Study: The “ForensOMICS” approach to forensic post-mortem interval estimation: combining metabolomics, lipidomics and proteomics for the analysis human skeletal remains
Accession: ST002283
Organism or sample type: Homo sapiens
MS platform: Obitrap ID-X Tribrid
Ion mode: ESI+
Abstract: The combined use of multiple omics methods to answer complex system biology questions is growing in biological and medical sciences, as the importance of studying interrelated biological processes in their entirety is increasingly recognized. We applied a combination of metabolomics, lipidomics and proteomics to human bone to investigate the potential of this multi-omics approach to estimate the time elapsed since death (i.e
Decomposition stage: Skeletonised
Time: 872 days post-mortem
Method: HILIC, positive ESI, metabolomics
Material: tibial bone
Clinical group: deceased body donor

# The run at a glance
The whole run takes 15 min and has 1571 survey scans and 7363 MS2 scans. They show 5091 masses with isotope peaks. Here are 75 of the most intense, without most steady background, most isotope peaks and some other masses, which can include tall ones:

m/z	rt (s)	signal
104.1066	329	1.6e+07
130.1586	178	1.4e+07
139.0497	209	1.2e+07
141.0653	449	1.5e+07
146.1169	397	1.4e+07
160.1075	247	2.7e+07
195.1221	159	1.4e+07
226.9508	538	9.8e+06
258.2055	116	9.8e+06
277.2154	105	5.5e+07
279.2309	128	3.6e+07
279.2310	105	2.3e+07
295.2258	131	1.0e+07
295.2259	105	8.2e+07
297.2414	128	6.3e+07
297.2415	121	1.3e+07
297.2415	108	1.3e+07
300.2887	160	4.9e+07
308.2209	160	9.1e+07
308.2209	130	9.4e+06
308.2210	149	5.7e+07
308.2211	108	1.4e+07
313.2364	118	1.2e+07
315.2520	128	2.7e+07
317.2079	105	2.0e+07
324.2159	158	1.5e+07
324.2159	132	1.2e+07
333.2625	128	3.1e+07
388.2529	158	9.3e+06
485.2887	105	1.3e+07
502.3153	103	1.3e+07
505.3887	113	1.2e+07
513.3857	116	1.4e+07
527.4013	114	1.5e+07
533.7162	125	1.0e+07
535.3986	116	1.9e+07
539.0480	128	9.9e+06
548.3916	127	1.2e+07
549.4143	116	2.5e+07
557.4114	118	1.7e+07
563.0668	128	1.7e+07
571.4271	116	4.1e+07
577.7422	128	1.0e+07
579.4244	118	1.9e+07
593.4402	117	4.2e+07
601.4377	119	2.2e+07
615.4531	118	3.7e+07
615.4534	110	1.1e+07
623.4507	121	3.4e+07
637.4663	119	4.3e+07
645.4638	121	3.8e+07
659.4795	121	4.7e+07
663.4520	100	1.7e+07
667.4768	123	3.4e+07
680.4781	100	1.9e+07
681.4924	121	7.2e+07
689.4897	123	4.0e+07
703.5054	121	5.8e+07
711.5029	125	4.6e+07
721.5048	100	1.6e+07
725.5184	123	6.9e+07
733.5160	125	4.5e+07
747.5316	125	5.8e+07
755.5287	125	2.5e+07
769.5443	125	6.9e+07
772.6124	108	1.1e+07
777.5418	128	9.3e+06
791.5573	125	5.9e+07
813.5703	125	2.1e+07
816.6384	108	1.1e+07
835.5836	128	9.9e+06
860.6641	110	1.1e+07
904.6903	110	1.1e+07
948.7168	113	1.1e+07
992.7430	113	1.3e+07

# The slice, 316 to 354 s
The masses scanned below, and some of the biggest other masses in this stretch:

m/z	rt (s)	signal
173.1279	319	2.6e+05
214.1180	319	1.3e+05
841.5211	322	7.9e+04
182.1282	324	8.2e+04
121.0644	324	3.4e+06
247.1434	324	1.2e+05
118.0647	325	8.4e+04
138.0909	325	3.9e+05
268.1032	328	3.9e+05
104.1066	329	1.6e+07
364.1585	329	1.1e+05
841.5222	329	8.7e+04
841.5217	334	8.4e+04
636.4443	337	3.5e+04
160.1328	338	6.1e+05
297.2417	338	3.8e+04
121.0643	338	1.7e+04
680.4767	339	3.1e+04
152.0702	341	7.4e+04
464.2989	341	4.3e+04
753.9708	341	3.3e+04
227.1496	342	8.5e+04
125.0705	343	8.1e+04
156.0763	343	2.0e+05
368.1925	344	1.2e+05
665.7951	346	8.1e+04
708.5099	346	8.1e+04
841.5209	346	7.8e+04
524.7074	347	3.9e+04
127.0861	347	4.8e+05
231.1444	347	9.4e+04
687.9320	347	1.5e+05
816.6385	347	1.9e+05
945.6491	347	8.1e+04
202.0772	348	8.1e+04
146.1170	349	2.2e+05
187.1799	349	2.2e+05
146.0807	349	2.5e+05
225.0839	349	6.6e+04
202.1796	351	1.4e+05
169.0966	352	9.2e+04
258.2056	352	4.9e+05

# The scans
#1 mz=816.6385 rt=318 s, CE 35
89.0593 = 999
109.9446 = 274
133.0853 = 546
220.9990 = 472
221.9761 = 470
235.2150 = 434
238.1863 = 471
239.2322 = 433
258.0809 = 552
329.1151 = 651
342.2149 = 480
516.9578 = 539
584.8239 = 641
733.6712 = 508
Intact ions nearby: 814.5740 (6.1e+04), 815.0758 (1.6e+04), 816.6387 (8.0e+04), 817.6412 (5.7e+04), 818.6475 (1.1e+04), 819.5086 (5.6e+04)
Ion formula probably C42H90NO13+. A better scan would help confirm this. Some main peaks are unassigned, so the spectrum may be mixed.

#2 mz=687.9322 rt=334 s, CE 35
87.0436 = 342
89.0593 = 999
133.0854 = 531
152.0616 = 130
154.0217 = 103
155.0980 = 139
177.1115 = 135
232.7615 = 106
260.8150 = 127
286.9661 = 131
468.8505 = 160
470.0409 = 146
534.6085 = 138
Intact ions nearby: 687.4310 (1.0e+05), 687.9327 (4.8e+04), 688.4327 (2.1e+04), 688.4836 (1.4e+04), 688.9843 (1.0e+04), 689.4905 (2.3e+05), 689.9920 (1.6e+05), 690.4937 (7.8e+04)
Unknown. The spectrum may be mixed.

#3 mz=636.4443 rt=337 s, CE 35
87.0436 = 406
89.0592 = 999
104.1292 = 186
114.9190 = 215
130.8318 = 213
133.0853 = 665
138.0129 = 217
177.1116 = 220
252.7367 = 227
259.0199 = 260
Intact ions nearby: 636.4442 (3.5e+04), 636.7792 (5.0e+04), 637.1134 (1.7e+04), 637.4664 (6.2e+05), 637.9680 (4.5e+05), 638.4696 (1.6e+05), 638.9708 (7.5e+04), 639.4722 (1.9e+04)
Ion formula probably C36H62NO8+. A better scan would help confirm this. Estimated probability 0.70. The spectrum may be mixed.
Peaks: 87.0436 C4H7O2+

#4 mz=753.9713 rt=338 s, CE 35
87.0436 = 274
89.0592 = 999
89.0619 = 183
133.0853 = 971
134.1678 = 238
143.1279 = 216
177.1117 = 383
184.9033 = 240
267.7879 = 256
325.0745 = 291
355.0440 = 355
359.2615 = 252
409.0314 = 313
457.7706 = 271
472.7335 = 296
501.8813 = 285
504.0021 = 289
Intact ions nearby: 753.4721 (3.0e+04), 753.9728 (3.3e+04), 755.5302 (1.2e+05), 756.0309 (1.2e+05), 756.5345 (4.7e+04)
Not annotated.

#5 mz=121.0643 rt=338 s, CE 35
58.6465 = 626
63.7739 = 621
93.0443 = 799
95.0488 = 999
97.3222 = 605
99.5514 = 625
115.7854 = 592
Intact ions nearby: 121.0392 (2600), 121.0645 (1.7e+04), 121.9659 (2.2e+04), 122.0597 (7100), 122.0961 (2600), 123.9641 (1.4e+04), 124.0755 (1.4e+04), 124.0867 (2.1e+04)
The ion is C8H9O+. A better scan would help confirm this. Some main peaks are unassigned, so the spectrum may be mixed.

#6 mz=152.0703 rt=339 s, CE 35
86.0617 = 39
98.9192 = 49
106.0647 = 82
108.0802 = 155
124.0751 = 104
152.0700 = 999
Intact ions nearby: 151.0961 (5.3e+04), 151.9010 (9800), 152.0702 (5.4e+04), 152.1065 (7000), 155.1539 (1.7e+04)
C8H10NO2+; most likely C8H9NO2 as [M+H]+. No structure assigned. Estimated probability 0.85.
Peaks: 106.0647 C7H8N+ loss of CH2O2 | 108.0802 C7H10N+ loss of CO2 | 124.0751 C7H10NO+ loss of CO | 152.0700 C8H10NO2+ (precursor)

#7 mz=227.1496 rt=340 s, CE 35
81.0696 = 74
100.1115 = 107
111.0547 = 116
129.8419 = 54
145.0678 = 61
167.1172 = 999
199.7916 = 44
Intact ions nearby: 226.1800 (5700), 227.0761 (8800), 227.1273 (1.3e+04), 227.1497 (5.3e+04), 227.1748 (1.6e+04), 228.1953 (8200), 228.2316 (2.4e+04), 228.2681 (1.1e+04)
Ion formula probably C10H19N4O2+. Estimated probability 0.83.
Peaks: 81.0696 C6H9+ | 100.1115 C6H14N+ | 111.0547 C5H7N2O+ | 167.1172 C9H15N2O+ loss of CH4N2O

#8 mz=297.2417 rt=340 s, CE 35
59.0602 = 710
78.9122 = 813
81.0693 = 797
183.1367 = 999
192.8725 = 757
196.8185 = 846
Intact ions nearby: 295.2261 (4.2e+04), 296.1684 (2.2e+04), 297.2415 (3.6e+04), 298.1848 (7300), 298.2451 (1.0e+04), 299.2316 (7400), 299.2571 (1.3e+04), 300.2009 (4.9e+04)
Tentatively the lipid FA 18:2;O (C18H32O3, [M+H]+). Some main peaks are unassigned, so the spectrum may be mixed.

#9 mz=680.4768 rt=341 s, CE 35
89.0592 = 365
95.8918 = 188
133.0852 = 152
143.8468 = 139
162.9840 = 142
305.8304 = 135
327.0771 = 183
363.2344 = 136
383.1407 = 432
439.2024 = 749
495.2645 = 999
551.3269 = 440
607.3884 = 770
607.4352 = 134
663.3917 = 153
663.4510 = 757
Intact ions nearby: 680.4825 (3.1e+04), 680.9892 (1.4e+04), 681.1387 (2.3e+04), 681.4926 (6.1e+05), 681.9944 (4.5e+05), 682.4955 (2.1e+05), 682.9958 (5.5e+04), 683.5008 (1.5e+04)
C42H67NO4P+; most likely C42H63O4P as [M+NH4]+. No structure assigned. Estimated probability 0.85.
Peaks: 327.0771 C18H16O4P+ | 439.2024 C26H32O4P+ | 495.2645 C30H40O4P+ | 551.3269 C34H48O4P+ | 607.3884 C38H56O4P+ loss of C4H11N | 663.4510 C42H64O4P+ loss of NH3

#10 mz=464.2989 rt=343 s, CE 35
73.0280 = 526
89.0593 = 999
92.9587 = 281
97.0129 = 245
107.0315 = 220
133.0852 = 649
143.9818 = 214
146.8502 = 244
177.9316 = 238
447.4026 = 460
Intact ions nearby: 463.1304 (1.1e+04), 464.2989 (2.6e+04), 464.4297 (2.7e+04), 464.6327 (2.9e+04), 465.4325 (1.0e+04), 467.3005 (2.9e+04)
Ion formula probably C26H42NO6+. Estimated probability 0.68. The spectrum may be mixed.
Chance of each structure for C26H38O6 [M+NH4]+: 0.13 CC(=O)OC1CC2=CC(O)C3C4CCC(C(C)C5OCCO5)C4(C)CCC3C2(C)C2OC12 | 0.87 none of these
Peaks: 73.0280 C3H5O2+

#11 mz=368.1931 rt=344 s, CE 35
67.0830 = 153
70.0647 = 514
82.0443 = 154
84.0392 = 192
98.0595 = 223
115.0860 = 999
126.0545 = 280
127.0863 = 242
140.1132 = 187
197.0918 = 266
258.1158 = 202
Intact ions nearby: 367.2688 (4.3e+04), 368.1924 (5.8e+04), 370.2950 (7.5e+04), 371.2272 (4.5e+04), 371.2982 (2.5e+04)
C16H26N5O5+; most likely C16H25N5O5 as [M+H]+. No structure assigned. Estimated probability 0.74.
Chance of each structure for C16H25N5O5 [M+H]+: 0.20 CC(NC(=O)C1CCCN1C=O)C(=O)NCC(=O)N1CCCC1C(N)=O (in silico) | 0.80 none of these
Peaks: 70.0647 C4H8N+ | 98.0595 C5H8NO+ | 115.0860 C5H11N2O+ | 126.0545 C6H8NO2+ | 127.0863 C6H11N2O+ | 197.0918 C9H13N2O3+

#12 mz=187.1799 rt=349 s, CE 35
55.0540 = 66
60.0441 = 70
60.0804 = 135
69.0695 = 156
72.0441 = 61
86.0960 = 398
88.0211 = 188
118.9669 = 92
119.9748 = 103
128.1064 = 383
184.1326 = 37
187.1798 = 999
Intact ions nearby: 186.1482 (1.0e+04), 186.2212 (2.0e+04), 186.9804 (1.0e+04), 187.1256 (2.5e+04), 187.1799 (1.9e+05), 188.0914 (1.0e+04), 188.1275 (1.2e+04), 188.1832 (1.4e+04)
C10H23N2O+; most likely C10H23N2O as [M]+. No structure assigned. Estimated probability 0.74.
Chance of each structure for C10H23N2O [M]+: 0.36 5-acetamidopentyl(trimethyl)azanium, CC(=O)NCCCCC[N+](C)(C)C | 0.64 none of these
Peaks: 55.0540 C4H7+ | 60.0441 C2H6NO+ | 60.0804 C3H10N+ | 69.0695 C5H9+ | 72.0441 C3H6NO+ | 86.0960 C5H12N+ | 128.1064 C7H14NO+ loss of C3H9N | 187.1798 C10H23N2O+ (precursor)

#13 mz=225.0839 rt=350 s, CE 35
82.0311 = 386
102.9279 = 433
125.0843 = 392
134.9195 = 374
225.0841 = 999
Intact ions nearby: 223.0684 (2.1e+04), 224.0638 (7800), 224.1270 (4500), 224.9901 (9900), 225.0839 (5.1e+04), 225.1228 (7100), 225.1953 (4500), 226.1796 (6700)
The ion is C8H14N2NaO4+. Another ion of the same compound would help confirm this.

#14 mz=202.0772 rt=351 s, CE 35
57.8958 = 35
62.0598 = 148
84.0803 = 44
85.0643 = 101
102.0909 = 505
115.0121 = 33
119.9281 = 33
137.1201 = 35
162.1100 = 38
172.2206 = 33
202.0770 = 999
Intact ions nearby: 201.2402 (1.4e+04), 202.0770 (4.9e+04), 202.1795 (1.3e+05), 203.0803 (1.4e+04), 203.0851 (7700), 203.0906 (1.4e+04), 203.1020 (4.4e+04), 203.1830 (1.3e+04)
No annotation. The spectrum may be mixed.

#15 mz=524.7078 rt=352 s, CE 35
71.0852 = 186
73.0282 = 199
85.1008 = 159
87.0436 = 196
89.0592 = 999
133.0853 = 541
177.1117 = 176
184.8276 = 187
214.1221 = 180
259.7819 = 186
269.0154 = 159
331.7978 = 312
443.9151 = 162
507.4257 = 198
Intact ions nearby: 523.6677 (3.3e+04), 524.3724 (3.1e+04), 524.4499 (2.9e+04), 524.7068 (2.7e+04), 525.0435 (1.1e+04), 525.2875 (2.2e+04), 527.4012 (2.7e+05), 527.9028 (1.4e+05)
Unassigned. The spectrum may be mixed.

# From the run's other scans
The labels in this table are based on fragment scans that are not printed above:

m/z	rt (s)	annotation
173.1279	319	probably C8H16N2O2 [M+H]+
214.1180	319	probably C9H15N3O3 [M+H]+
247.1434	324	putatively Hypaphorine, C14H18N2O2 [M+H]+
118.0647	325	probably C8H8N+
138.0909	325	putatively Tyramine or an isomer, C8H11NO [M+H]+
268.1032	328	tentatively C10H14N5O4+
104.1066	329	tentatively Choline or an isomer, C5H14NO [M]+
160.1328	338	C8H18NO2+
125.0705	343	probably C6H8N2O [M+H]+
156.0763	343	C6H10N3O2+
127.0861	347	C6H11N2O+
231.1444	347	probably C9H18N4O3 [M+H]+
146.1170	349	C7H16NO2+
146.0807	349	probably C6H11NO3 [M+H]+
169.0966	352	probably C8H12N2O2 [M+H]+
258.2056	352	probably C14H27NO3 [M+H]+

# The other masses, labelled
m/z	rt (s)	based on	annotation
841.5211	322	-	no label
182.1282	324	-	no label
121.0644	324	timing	probably [M+H-NH3]+ of the molecule that gives 138.0909 (putatively Tyramine or an isomer)
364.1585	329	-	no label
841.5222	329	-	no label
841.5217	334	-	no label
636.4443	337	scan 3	tentatively C36H62NO8+ (the spectrum may be mixed)
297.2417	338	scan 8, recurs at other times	tentatively FA 18:2;O, C18H32O3 [M+H]+ (the spectrum may be mixed) (perhaps background, or a peak's tail)
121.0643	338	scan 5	probably C8H9O+ (the spectrum may be mixed)
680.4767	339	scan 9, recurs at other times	probably C42H63O4P [M+NH4]+ (perhaps background, or a peak's tail)
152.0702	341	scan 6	probably C8H9NO2 [M+H]+
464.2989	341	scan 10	tentatively C26H42NO6+ (the spectrum may be mixed)
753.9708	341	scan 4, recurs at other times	no label (perhaps background, or a peak's tail)
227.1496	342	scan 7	tentatively C10H19N4O2+
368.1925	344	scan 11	probably C16H25N5O5 [M+H]+
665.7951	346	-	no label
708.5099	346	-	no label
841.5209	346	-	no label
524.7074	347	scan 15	no label
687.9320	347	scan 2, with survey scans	probably an isotope peak of 687.4303
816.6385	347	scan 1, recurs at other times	tentatively C42H90NO13+ (the spectrum may be mixed) (perhaps background, or a peak's tail)
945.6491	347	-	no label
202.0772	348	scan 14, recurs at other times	no label (perhaps background, or a peak's tail)
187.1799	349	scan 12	probably C10H23N2O [M]+
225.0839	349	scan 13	probably C8H14N2NaO4+
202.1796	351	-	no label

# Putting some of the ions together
- At 325 s, 2 masses probably come from one molecule, putatively Tyramine or an isomer (C8H11NO): 138.0909 [M+H]+ and 121.0644 [M+H-NH3]+.